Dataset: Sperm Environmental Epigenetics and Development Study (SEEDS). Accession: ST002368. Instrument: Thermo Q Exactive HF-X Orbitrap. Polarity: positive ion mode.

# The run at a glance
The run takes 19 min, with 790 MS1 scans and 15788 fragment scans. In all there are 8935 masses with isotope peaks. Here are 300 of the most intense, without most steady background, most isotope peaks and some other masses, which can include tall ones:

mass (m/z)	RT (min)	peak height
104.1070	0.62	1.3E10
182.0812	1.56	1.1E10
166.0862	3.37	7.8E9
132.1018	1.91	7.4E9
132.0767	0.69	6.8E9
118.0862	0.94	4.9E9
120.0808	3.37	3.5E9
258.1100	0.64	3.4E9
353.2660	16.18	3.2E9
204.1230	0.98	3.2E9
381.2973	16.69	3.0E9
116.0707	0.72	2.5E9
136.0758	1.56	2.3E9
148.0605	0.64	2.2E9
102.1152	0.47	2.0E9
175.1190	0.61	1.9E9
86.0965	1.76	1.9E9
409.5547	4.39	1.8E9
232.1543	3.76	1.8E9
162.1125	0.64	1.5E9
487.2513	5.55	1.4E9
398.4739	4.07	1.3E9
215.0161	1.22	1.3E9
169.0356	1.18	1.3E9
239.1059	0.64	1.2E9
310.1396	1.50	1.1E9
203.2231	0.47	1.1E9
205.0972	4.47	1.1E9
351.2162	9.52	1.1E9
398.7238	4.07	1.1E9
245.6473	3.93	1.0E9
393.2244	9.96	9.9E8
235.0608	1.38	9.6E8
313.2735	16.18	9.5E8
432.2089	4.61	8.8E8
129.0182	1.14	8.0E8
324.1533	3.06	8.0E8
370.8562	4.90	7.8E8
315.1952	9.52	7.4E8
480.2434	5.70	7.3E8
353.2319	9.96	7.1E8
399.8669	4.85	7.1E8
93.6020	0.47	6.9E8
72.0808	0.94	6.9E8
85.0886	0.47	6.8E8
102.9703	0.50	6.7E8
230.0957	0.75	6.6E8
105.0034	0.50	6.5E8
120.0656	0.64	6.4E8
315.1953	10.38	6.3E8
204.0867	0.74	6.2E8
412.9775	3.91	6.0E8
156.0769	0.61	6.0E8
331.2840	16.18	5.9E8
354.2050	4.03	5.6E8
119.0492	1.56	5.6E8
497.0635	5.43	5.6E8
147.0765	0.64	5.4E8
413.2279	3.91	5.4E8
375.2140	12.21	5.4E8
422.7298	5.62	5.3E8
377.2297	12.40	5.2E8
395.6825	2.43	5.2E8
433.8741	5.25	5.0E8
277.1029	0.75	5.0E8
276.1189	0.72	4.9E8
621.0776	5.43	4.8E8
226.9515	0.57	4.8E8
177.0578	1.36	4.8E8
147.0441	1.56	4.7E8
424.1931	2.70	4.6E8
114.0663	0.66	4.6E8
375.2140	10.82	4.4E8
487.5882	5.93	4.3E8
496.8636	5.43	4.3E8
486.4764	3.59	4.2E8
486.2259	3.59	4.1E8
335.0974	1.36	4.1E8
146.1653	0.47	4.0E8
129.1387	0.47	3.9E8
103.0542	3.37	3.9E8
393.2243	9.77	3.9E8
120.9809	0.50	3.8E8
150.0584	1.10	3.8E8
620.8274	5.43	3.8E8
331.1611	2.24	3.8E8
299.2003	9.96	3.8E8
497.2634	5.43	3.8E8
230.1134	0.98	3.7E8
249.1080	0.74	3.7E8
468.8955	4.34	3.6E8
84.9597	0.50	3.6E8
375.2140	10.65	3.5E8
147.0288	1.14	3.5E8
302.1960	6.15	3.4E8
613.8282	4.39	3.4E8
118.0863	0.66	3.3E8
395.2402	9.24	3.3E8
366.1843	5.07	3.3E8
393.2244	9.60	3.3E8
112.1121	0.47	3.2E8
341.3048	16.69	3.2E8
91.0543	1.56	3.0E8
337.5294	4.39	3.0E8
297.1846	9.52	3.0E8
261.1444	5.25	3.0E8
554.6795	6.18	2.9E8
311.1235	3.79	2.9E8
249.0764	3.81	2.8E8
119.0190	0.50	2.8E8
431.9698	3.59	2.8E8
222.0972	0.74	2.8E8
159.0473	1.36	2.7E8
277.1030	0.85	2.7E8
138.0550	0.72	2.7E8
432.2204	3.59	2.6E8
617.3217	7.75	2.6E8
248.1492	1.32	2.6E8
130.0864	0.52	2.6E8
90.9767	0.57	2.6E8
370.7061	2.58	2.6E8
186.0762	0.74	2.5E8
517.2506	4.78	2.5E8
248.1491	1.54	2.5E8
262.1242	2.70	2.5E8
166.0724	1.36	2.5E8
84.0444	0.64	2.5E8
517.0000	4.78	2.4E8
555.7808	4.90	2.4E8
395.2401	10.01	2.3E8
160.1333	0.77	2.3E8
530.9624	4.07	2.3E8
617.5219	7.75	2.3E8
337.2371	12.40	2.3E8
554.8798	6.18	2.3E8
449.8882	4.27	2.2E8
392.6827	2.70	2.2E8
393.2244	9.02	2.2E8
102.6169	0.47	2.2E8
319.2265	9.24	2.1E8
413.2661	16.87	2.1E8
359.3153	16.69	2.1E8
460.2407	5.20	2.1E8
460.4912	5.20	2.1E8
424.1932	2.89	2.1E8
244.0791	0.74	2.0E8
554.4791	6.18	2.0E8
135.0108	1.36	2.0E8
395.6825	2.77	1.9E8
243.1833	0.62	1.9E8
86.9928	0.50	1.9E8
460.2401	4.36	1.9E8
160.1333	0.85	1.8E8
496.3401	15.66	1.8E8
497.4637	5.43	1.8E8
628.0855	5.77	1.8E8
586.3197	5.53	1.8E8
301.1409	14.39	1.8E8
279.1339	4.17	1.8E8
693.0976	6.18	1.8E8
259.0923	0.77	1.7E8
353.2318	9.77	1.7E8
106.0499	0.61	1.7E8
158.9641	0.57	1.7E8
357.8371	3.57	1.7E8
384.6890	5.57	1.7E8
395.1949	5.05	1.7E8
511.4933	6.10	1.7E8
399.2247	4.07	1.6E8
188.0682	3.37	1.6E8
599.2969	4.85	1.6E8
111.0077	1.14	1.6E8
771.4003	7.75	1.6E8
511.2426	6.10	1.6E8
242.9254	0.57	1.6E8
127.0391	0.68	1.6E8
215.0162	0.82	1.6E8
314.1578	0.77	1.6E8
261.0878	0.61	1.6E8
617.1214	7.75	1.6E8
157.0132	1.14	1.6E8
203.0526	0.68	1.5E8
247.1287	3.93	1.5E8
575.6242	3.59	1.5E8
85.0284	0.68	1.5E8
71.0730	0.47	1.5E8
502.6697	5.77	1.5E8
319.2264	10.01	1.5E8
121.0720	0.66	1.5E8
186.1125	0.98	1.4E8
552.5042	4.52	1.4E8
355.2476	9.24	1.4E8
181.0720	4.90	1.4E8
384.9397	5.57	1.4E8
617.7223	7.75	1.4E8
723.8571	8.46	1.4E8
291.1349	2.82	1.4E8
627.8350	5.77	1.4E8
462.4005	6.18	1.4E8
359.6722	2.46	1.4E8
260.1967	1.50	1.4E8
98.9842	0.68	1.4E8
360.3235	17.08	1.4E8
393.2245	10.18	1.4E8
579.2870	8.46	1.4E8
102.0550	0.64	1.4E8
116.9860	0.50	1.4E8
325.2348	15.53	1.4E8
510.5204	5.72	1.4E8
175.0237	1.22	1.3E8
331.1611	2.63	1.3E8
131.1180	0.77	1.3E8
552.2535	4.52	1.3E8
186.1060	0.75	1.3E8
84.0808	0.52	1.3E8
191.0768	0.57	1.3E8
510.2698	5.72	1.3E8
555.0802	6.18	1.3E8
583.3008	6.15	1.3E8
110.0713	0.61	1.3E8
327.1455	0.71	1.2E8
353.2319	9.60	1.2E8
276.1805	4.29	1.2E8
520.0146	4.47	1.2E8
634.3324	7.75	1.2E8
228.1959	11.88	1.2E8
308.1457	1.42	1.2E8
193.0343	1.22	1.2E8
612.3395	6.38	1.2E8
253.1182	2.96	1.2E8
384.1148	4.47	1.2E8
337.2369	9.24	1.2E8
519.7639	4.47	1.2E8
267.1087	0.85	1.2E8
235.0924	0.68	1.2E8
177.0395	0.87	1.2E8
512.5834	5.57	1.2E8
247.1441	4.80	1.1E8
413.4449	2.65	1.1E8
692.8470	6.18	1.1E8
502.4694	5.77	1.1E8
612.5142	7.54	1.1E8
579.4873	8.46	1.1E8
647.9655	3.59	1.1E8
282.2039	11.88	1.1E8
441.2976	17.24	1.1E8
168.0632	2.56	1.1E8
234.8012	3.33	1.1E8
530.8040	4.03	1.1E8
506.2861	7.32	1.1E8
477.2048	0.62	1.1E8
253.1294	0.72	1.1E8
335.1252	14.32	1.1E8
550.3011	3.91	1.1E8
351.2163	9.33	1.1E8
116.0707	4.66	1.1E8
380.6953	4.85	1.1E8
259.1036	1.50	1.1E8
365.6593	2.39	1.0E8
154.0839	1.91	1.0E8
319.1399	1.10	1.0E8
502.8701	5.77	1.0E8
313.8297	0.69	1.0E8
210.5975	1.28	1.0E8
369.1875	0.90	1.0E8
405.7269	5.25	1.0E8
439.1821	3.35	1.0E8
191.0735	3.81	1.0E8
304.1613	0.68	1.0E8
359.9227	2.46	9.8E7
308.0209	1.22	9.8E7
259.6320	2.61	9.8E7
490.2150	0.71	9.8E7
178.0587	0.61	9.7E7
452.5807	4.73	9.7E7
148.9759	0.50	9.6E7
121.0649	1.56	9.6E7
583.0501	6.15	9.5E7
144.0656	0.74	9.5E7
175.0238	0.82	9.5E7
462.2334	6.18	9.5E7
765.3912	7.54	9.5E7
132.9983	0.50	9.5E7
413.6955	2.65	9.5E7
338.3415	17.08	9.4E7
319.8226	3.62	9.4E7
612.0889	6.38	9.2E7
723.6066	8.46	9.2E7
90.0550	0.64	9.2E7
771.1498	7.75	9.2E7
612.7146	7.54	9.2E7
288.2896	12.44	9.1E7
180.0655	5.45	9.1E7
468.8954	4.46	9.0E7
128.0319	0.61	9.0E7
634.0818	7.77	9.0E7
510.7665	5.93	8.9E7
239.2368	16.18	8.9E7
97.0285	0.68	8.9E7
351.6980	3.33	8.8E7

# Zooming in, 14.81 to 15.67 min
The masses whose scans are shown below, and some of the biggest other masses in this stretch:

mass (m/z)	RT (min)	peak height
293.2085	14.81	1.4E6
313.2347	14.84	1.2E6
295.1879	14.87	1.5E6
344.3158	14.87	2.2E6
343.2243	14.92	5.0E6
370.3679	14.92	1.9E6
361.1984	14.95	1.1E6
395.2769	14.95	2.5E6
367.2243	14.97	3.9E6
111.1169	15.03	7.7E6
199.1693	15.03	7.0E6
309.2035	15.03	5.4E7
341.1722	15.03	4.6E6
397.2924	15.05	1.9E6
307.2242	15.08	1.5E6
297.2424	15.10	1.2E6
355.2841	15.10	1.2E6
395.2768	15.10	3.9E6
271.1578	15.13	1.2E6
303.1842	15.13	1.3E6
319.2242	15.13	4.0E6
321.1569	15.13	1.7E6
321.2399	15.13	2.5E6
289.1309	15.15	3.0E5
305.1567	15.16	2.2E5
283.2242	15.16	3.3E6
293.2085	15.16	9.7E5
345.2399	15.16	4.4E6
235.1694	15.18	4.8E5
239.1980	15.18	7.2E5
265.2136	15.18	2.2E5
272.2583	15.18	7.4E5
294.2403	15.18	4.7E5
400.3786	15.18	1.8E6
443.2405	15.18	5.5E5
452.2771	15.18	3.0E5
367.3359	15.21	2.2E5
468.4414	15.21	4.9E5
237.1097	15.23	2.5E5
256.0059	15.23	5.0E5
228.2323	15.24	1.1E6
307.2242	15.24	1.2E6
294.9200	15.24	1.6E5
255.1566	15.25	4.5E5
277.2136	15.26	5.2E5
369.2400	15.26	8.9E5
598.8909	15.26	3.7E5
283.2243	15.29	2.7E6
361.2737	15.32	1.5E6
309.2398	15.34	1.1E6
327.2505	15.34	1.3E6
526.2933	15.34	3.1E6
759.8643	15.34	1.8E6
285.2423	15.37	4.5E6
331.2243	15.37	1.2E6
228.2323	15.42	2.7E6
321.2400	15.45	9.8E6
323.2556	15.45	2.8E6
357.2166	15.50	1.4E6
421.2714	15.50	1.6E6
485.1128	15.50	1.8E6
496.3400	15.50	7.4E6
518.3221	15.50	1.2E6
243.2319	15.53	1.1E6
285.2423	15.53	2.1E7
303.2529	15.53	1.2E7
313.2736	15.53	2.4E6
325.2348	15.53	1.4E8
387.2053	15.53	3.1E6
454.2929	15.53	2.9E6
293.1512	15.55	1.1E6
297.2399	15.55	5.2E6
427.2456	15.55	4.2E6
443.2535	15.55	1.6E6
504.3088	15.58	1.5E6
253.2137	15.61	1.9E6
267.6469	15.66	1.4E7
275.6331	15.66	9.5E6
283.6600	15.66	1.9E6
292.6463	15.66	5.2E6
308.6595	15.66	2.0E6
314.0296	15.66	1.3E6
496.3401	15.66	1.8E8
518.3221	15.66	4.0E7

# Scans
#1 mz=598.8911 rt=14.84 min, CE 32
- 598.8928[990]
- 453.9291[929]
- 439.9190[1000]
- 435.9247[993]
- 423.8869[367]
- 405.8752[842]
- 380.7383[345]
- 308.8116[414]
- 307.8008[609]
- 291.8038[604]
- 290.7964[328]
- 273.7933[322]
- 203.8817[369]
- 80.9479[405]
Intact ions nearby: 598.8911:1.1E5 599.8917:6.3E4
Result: Reads as inorganic or metal-containing ion. Confidence 0.80.

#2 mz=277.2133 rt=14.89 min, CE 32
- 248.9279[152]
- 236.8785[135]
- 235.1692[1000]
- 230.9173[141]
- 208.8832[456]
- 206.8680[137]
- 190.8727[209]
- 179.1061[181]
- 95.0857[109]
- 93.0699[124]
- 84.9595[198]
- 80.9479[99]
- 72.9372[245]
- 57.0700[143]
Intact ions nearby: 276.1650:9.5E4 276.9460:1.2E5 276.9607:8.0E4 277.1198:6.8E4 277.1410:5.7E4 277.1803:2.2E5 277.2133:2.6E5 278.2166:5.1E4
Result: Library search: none. No confident formula. Low-mass fragments fit 95.0857 C7H11+, 57.0700 C4H9+. The spectrum may be mixed.

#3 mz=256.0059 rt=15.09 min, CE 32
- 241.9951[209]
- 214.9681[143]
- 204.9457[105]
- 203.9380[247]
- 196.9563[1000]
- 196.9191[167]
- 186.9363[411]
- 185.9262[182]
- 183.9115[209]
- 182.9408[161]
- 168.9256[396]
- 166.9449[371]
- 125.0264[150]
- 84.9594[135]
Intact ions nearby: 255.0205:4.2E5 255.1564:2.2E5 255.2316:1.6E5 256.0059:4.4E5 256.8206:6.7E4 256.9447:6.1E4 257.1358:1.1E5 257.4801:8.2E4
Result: Reads as inorganic or metal-containing ion. Confidence 0.80.

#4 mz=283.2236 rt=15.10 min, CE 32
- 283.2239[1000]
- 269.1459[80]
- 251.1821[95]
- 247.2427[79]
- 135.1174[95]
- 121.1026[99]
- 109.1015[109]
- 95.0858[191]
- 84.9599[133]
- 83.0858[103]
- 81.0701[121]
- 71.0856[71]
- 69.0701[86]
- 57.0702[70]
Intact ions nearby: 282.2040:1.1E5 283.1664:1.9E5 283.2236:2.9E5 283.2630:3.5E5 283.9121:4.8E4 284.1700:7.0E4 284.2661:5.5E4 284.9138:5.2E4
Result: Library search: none. No confident formula. Low-mass fragments fit 83.0858 C6H11+, 81.0701 C6H9+, 71.0856 C5H11+, 69.0701 C5H9+, 57.0702 C4H9+. The spectrum may be mixed.

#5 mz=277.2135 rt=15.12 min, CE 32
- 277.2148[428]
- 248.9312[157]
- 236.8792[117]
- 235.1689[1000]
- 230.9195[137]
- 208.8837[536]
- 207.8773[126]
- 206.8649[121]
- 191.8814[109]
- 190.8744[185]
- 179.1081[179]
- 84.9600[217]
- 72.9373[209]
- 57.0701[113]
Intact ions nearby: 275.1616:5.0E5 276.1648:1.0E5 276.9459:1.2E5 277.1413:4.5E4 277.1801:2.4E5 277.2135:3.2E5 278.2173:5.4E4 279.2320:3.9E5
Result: The ion is C16H30NaO2+. This ion alone may not settle the call. The spectrum may be mixed.

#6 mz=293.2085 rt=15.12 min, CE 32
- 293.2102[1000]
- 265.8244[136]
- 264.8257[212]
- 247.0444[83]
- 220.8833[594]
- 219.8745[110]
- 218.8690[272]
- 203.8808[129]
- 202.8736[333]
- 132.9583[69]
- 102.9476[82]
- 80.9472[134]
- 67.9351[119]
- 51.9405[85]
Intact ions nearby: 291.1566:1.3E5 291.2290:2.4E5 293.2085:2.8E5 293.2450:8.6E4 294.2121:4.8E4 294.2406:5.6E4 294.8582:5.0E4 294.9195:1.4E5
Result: Reads as inorganic or metal-containing ion. Confidence 0.80.

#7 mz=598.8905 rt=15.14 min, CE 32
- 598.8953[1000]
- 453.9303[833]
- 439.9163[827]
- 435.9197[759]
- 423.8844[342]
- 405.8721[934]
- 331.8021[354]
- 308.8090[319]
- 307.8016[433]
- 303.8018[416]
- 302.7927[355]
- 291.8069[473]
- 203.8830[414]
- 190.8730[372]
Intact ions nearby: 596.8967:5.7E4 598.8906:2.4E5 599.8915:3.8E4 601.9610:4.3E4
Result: Reads as inorganic or metal-containing ion. Confidence 0.80.

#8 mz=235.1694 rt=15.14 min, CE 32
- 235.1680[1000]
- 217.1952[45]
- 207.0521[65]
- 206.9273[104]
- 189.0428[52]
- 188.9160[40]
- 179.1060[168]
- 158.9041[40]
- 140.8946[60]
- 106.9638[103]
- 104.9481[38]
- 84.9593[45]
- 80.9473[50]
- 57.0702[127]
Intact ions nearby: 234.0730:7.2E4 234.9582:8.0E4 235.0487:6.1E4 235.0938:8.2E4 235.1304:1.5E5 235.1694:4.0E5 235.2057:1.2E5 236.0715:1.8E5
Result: The ion is C15H23O2+. The spectrum may be mixed.

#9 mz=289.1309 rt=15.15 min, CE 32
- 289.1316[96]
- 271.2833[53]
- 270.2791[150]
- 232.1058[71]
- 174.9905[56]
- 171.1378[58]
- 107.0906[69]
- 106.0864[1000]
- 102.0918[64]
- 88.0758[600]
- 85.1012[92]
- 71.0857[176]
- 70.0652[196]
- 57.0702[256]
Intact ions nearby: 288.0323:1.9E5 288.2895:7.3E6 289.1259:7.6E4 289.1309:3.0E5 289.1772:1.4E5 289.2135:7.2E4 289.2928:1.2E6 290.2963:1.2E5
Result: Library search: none. Tentative formulas, best first: C12H22N2O4P+ 0.67. The first would be C12H21N2O4P as [M+H]+. Assuming C12H22N2O4P+: assigned ions: 174.9905 C4H4N2O4P+, 102.0918 C5H12NO+, 88.0758 C4H10NO+, 85.1012 C6H13+, 71.0857 C5H11+, 70.0652 C4H8N+, 57.0702 C4H9+. The spectrum may be mixed.

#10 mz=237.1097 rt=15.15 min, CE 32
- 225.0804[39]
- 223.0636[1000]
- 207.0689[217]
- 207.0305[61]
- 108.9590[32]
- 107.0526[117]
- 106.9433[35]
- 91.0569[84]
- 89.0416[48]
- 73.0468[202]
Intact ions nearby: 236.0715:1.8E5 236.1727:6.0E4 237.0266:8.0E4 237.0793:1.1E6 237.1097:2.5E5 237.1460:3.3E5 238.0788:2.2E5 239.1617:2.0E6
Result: Reads as siloxane background ion. Confidence 0.95. The spectrum may be mixed.

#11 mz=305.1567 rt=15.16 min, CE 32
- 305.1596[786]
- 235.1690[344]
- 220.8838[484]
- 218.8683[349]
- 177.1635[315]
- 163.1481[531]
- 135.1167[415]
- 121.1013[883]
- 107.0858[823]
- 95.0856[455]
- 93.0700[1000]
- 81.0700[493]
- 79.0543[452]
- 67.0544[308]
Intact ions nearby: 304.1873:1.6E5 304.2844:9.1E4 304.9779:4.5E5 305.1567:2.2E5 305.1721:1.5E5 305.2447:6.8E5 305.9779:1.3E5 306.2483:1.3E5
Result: Best ion formula, uncertain: C18H25O2S+. A better scan would help confirm this. Confidence 0.80. The spectrum may be mixed.
Annotated peaks:
  67.0544 C5H7+
  79.0543 C6H7+
  81.0700 C6H9+
  93.0700 C7H9+
  95.0856 C7H11+
  107.0858 C8H11+ (loss of C10H14O2S)
  121.1013 C9H13+ (loss of C9H12O2S)
  135.1167 C10H15+ (loss of C8H10O2S)
  163.1481 C12H19+ (loss of C6H6O2S)
  177.1635 C13H21+ (loss of C5H4O2S)
  235.1690 C15H23O2+ (loss of C3H2S)
  305.1596 precursor

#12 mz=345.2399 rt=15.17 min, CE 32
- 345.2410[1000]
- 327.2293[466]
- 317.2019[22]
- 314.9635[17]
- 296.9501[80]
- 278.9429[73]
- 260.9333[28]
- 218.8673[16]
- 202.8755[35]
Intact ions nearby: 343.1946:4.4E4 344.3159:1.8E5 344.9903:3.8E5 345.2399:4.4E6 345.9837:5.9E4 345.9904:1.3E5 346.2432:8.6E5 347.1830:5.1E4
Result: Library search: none. Tentative formulas, best first: C20H34NaO3+ 0.23. Neutral losses: H2O to 327.2293.

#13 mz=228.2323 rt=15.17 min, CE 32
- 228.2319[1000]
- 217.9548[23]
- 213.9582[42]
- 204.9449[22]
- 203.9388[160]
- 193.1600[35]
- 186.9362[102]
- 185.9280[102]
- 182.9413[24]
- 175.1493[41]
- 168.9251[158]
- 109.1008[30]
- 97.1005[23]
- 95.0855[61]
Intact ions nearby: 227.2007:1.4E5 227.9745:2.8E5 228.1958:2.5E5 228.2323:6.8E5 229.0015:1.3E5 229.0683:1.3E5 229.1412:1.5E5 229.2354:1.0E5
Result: The ion is C14H30NO+. A better scan would help confirm this.

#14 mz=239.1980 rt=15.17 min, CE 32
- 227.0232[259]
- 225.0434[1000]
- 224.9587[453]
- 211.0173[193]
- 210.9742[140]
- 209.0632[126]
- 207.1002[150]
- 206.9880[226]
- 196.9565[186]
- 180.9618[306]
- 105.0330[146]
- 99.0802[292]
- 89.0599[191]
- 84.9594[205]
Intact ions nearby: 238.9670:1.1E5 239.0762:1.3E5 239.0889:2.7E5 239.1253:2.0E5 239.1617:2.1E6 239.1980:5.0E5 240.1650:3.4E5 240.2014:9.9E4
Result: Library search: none. No confident formula. Low-mass fragments fit 89.0599 C4H9O2+. The spectrum may be mixed.

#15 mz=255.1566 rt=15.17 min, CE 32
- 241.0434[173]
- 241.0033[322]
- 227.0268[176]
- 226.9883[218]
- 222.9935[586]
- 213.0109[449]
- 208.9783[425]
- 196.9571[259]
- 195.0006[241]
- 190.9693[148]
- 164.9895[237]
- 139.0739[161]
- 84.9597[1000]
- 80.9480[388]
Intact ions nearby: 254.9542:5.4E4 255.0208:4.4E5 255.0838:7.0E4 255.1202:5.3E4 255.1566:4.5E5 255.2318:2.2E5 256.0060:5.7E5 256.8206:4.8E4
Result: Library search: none. No confident formula. The spectrum may be mixed.

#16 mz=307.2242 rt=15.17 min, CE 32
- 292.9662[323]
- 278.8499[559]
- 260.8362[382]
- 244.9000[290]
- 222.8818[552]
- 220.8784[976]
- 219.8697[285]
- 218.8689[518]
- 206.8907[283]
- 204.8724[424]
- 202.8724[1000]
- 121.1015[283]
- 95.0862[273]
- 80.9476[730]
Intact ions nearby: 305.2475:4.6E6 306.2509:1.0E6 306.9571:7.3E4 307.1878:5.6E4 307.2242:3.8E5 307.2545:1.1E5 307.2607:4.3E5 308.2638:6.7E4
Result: Best ion formula, uncertain: C17H32NaO3+. This ion alone may not settle the call. The spectrum may be mixed.

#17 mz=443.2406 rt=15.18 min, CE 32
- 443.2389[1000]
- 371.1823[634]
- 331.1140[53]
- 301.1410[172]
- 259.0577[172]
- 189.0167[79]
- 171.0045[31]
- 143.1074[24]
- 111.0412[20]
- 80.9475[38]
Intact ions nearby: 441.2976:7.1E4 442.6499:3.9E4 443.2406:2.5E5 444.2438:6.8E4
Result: Likely formula C24H36O6 ([M+Na]+, ion C24H36NaO6+). Confidence 0.94. Likely class: Benzene and substituted derivatives.
Annotated peaks:
  189.0167 C8H6NaO4+
  259.0577 C12H12NaO5+ (loss of C12H24O)
  301.1410 C16H22NaO4+ (loss of C8H14O2)
  371.1823 C20H28NaO5+ (loss of C4H8O)
  443.2389 precursor

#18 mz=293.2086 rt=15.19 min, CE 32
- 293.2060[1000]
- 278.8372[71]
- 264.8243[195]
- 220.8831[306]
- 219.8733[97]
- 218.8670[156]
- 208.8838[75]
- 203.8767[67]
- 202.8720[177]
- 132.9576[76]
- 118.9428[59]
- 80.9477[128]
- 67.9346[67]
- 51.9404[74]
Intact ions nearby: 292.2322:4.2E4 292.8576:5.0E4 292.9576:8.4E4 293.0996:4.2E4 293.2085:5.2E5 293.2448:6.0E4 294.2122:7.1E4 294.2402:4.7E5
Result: Reads as inorganic or metal-containing ion. Confidence 0.80.

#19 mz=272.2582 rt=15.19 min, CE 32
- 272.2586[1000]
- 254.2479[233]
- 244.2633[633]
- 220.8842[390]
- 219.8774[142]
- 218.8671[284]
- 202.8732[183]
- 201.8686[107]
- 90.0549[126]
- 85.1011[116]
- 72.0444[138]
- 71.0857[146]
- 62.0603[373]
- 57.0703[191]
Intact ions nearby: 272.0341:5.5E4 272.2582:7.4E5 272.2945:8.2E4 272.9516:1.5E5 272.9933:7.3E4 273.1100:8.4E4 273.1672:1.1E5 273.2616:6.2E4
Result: Level 3: NAE 14:0 | C16H33NO2 | [M+H]+.
Annotated peaks:
  57.0703 C4H9+
  62.0603 C2H8NO+
  71.0857 C5H11+
  72.0444 C3H6NO+
  85.1011 C6H13+ (loss of C10H21NO2)
  90.0549 C3H8NO2+ (loss of C13H26)
  244.2633 C15H34NO+ (loss of CO)
  254.2479 C16H32NO+ (loss of H2O)
  272.2586 precursor

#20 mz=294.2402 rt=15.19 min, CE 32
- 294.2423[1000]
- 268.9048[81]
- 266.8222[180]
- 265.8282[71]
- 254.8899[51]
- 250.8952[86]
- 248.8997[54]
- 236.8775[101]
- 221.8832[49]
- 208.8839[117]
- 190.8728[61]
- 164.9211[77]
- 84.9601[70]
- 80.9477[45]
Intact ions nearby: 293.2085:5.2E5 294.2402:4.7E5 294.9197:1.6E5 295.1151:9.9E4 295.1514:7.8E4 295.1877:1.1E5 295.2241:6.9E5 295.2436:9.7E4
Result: Appears at about the same time as scan 19, and the two masses fit one molecule, C16H33NO2, as [M+H]+ there and [M+Na]+ here. The ion is then C16H33NNaO2+.

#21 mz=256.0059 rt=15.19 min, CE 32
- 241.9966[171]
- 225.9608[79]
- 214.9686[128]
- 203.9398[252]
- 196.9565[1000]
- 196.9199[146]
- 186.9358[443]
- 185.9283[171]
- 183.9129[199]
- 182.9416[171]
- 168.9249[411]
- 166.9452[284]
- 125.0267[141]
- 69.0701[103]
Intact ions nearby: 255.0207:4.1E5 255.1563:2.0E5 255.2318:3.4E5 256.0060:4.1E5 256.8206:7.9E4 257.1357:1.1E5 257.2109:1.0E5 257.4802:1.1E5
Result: Reads as inorganic or metal-containing ion. Confidence 0.80.

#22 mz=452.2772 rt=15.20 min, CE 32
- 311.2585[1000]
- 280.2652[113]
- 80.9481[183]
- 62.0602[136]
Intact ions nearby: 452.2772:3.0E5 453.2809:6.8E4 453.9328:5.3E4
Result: Likely formula C21H42NO7P ([M+H]+, ion C21H43NO7P+). Confidence 0.99.
Annotated peaks:
  62.0602 C2H8NO+
  311.2585 C19H35O3+ (loss of C2H8NO4P)

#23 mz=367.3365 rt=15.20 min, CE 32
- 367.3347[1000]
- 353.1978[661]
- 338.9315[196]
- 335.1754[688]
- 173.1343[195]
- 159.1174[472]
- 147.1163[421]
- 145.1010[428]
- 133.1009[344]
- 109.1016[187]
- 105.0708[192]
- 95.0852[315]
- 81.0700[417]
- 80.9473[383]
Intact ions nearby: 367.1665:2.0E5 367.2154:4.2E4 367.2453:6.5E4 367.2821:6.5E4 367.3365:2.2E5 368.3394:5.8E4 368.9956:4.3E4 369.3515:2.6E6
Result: The ion is C27H43+. Confidence 0.92. Likely class: Steroids and steroid derivatives. A better scan would help confirm this. The spectrum may be mixed.
Annotated peaks:
  81.0700 C6H9+
  95.0852 C7H11+
  105.0708 C8H9+
  109.1016 C8H13+
  133.1009 C10H13+
  145.1010 C11H13+
  147.1163 C11H15+
  159.1174 C12H15+
  367.3347 precursor
Possible structures for C27H46O2 [M+H-2H2O]+ (probability):
  4beta-hydroxy-cholesterol (LMST01010014), CC(C)CCCC(C)C1CCC2C3CC=C4C(O)C(O)CCC4(C)C3CCC12C 20%
  25-Hydroxycholesterol, CC(CCCC(C)(C)O)C1CCC2C3CC=C4CC(O)CCC4(C)C3CCC12C 9%
  7alpha-Hydroxycholesterol, CC(C)CCCC(C)C1CCC2C3C(O)C=C4CC(O)CCC4(C)C3CCC12C 9%
  cholest-5-ene-3beta,24-diol, CC(C)C(O)CCC(C)C1CCC2C3CC=C4CC(O)CCC4(C)C3CCC12C 8%
  20S-Hydroxycholesterol, CC(C)CCCC(C)(O)C1CCC2C3CC=C4CC(O)CCC4(C)C3CCC21C 5%
  other 49%

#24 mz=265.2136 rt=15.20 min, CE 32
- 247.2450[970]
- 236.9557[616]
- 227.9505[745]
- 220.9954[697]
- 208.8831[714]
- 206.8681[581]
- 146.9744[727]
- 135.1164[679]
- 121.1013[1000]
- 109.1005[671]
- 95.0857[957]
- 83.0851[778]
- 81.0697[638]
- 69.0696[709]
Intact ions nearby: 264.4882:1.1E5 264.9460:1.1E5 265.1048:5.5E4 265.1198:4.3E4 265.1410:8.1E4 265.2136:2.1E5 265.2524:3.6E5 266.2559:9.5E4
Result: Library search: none. No confident formula. Low-mass fragments fit 83.0851 C6H11+, 69.0696 C5H9+. The spectrum may be mixed.

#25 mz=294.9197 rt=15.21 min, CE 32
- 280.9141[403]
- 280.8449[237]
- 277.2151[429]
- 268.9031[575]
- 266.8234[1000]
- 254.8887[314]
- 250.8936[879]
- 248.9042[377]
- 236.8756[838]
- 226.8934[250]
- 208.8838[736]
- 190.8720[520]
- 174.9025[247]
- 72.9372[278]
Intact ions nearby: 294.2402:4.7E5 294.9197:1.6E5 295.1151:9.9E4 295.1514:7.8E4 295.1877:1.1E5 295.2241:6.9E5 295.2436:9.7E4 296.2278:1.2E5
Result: Reads as inorganic or metal-containing ion. Confidence 0.80. The spectrum may be mixed.

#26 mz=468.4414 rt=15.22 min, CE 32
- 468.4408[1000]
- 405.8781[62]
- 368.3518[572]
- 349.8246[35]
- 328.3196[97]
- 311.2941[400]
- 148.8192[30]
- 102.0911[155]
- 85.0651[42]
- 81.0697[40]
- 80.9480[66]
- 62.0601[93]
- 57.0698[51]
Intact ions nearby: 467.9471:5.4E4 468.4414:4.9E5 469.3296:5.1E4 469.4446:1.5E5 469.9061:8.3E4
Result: [M+H]+ of C29H57NO3; probably CCCCCCCCCCCCCCCCCC(=O)OCCN1C(C)(C)CC(O)CC1(C)C or a near isomer. Confidence 0.71. Likely class: Fatty Acyls.
Annotated peaks:
  57.0698 C4H9+
  62.0601 C2H8NO+
  81.0697 C6H9+
  85.0651 C5H9O+
  102.0911 C5H12NO+
  311.2941 C20H39O2+ (loss of C9H19NO)
  368.3518 C23H46NO2+ (loss of C6H12O)
  468.4408 precursor

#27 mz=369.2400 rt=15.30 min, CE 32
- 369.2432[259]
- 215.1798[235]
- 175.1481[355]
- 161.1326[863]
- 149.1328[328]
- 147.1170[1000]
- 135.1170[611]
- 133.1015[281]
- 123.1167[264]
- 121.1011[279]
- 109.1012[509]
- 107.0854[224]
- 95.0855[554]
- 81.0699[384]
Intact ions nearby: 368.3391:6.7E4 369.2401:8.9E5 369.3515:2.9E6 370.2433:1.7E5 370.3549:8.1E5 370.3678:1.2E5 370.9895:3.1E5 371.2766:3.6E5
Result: Likely formula C22H34O3 ([M+Na]+, ion C22H34NaO3+). Confidence 0.94. Likely class: Steroids and steroid derivatives.
Annotated peaks:
  81.0699 C6H9+
  95.0855 C7H11+
  107.0854 C8H11+
  109.1012 C8H13+
  121.1011 C9H13+
  123.1167 C9H15+
  133.1015 C10H13+
  135.1170 C10H15+
  147.1170 C11H15+
  149.1328 C11H17+
  161.1326 C12H17+
  175.1481 C13H19+ (loss of C9H15NaO3)
  215.1798 C16H23+ (loss of C6H11NaO3)
  369.2432 precursor
Possible structures for C22H34O3 [M+Na]+ (probability):
  3Beta-Hydroxy-23,24-Bisnorchol-5-Enic Acid, CC(C(=O)O)C1CCC2C3CC=C4CC(O)CCC4(C)C3CCC12C 12%
  Androstanolone propionate, CCC(=O)OC1CCC2C3CCC4CC(=O)CCC4(C)C3CCC12C 7%
  COC(=O)CC1CCC2C3CC=C4CC(O)CCC4(C)C3CCC12C 5%
  other 76%

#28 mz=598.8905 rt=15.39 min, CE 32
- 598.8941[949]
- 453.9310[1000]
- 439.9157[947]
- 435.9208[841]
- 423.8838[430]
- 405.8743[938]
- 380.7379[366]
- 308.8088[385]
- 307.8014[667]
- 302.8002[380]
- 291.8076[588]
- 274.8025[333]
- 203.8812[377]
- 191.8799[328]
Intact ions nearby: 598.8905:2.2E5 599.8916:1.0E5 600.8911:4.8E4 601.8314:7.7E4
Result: Reads as inorganic or metal-containing ion. Confidence 0.80.

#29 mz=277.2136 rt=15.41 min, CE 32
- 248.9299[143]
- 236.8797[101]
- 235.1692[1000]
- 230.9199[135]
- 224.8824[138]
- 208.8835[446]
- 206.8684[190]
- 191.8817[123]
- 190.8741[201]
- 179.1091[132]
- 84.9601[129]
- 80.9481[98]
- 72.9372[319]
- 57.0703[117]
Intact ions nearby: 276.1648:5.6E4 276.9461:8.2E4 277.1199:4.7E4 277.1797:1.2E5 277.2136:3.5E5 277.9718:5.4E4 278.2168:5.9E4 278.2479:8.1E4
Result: Best ion formula, uncertain: C16H30NaO2+. This ion alone may not settle the call. Some main peaks are unassigned, so the spectrum may be mixed.

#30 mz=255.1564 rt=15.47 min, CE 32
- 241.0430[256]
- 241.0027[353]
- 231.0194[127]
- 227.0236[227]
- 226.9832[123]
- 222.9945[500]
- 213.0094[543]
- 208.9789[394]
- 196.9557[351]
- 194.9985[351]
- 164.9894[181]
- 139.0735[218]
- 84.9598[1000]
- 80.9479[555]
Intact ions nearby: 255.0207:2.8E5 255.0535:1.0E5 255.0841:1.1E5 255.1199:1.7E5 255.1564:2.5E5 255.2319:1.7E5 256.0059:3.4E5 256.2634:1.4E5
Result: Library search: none. No confident formula. The spectrum may be mixed.

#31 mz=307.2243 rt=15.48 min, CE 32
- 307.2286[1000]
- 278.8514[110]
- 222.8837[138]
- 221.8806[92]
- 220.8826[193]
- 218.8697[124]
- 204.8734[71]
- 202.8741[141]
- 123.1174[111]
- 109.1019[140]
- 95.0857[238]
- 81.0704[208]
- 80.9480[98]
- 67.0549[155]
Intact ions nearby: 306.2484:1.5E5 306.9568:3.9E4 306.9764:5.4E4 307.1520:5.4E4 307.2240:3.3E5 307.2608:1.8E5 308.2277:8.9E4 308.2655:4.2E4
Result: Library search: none. No confident formula. Low-mass fragments fit 123.1174 C9H15+, 95.0857 C7H11+, 81.0704 C6H9+.

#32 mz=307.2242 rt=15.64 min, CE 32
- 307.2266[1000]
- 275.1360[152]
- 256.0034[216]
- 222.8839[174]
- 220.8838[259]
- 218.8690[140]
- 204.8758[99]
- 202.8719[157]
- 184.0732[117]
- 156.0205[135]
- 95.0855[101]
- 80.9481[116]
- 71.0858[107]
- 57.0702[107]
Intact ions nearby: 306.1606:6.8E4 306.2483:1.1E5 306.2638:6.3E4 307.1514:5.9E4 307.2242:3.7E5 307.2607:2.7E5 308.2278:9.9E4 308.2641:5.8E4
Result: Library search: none. No confident formula. Low-mass fragments fit 95.0855 C7H11+, 71.0858 C5H11+, 57.0702 C4H9+.

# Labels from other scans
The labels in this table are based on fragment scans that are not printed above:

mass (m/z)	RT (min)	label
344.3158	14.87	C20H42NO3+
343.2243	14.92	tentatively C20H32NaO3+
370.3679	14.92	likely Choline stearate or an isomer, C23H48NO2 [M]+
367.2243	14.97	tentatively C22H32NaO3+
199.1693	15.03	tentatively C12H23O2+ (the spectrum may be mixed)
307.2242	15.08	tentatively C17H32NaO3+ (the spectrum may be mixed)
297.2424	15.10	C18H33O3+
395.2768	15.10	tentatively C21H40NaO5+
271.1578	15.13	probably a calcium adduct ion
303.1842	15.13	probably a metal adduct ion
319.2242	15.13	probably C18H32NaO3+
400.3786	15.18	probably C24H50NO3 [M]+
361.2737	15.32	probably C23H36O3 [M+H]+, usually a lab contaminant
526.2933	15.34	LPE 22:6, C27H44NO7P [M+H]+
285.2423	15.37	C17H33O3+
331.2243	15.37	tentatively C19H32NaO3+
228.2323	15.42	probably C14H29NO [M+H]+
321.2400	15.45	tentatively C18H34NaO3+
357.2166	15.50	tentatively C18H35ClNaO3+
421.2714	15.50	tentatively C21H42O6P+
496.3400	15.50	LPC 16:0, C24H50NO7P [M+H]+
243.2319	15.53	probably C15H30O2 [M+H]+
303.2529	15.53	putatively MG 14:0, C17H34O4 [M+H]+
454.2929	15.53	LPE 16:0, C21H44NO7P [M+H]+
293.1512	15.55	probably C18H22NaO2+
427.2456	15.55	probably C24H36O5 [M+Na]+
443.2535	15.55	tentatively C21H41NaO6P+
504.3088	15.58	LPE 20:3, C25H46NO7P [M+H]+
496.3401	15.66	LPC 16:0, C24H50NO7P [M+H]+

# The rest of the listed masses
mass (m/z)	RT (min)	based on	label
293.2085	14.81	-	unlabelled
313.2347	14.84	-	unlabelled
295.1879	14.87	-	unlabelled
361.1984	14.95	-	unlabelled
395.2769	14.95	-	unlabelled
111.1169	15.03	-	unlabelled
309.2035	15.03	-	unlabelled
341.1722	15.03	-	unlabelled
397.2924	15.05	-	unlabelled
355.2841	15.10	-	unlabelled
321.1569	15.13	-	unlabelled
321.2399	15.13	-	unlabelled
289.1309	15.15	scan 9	unlabelled
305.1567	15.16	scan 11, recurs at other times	tentatively C18H25O2S+ (the spectrum may be mixed) (perhaps background, or a peak's tail)
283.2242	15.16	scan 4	unlabelled
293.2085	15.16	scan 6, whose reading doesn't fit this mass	unlabelled
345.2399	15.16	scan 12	unlabelled
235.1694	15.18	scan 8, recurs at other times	probably C15H23O2+ (the spectrum may be mixed) (perhaps background, or a peak's tail)
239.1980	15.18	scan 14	unlabelled
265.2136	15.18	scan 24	unlabelled
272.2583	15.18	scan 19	NAE 14:0, C16H33NO2 [M+H]+
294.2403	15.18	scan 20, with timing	probably [M+Na]+ of the molecule that gives 272.2583 (NAE 14:0)
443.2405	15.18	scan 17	probably C24H36O6 [M+Na]+
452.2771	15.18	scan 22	probably C21H42NO7P [M+H]+
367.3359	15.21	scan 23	probably C27H43+ (the spectrum may be mixed)
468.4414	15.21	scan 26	likely CCCCCCCCCCCCCCCCCC(=O)OCCN1C(C)(C)CC(O)CC1(C)C or an isomer, C29H57NO3 [M+H]+, usually a lab contaminant
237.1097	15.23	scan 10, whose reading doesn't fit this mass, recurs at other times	unlabelled (perhaps background, or a peak's tail)
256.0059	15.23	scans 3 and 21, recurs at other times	probably an inorganic or metal-containing ion (perhaps background, or a peak's tail)
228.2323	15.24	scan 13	probably C14H30NO+
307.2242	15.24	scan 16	tentatively C17H32NaO3+ (the spectrum may be mixed)
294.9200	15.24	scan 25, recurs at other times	probably an inorganic or metal-containing ion (perhaps background, or a peak's tail)
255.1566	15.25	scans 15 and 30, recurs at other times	unlabelled (perhaps background, or a peak's tail)
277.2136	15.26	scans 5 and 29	probably C16H30NaO2+ (the spectrum may be mixed)
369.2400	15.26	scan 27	probably C22H34O3 [M+Na]+
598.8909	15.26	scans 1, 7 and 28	probably an inorganic or metal-containing ion
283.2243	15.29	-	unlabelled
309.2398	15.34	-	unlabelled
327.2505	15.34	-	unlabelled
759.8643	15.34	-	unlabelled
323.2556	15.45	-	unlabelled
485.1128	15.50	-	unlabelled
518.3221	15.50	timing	probably [M+Na]+ of the molecule that gives 496.3400 (LPC 16:0)
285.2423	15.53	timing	probably [M+H-H2O]+ of the molecule that gives 303.2529 (putatively MG 14:0)
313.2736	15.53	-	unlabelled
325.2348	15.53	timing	probably [M+Na]+ of the molecule that gives 303.2529 (putatively MG 14:0)
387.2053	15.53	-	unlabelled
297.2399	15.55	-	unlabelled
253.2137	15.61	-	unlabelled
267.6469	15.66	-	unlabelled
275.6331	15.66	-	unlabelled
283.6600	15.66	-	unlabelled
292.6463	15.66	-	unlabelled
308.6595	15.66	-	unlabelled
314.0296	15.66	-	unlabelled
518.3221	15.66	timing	probably [M+Na]+ of the molecule that gives 496.3401 (LPC 16:0)

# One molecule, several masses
- At 15.18 min, 2 masses probably come from one molecule, NAE 14:0 (C16H33NO2): 272.2583 [M+H]+ and 294.2403 [M+Na]+.
- At 15.50 min, 2 masses probably come from one molecule, LPC 16:0 (C24H50NO7P): 496.3400 [M+H]+ and 518.3221 [M+Na]+.
- At 15.53 min, 3 masses probably come from one molecule, putatively MG 14:0 (C17H34O4): 303.2529 [M+H]+, 325.2348 [M+Na]+ and 285.2423 [M+H-H2O]+.
- At 15.66 min, 2 masses probably come from one molecule, LPC 16:0 (C24H50NO7P): 496.3401 [M+H]+ and 518.3221 [M+Na]+.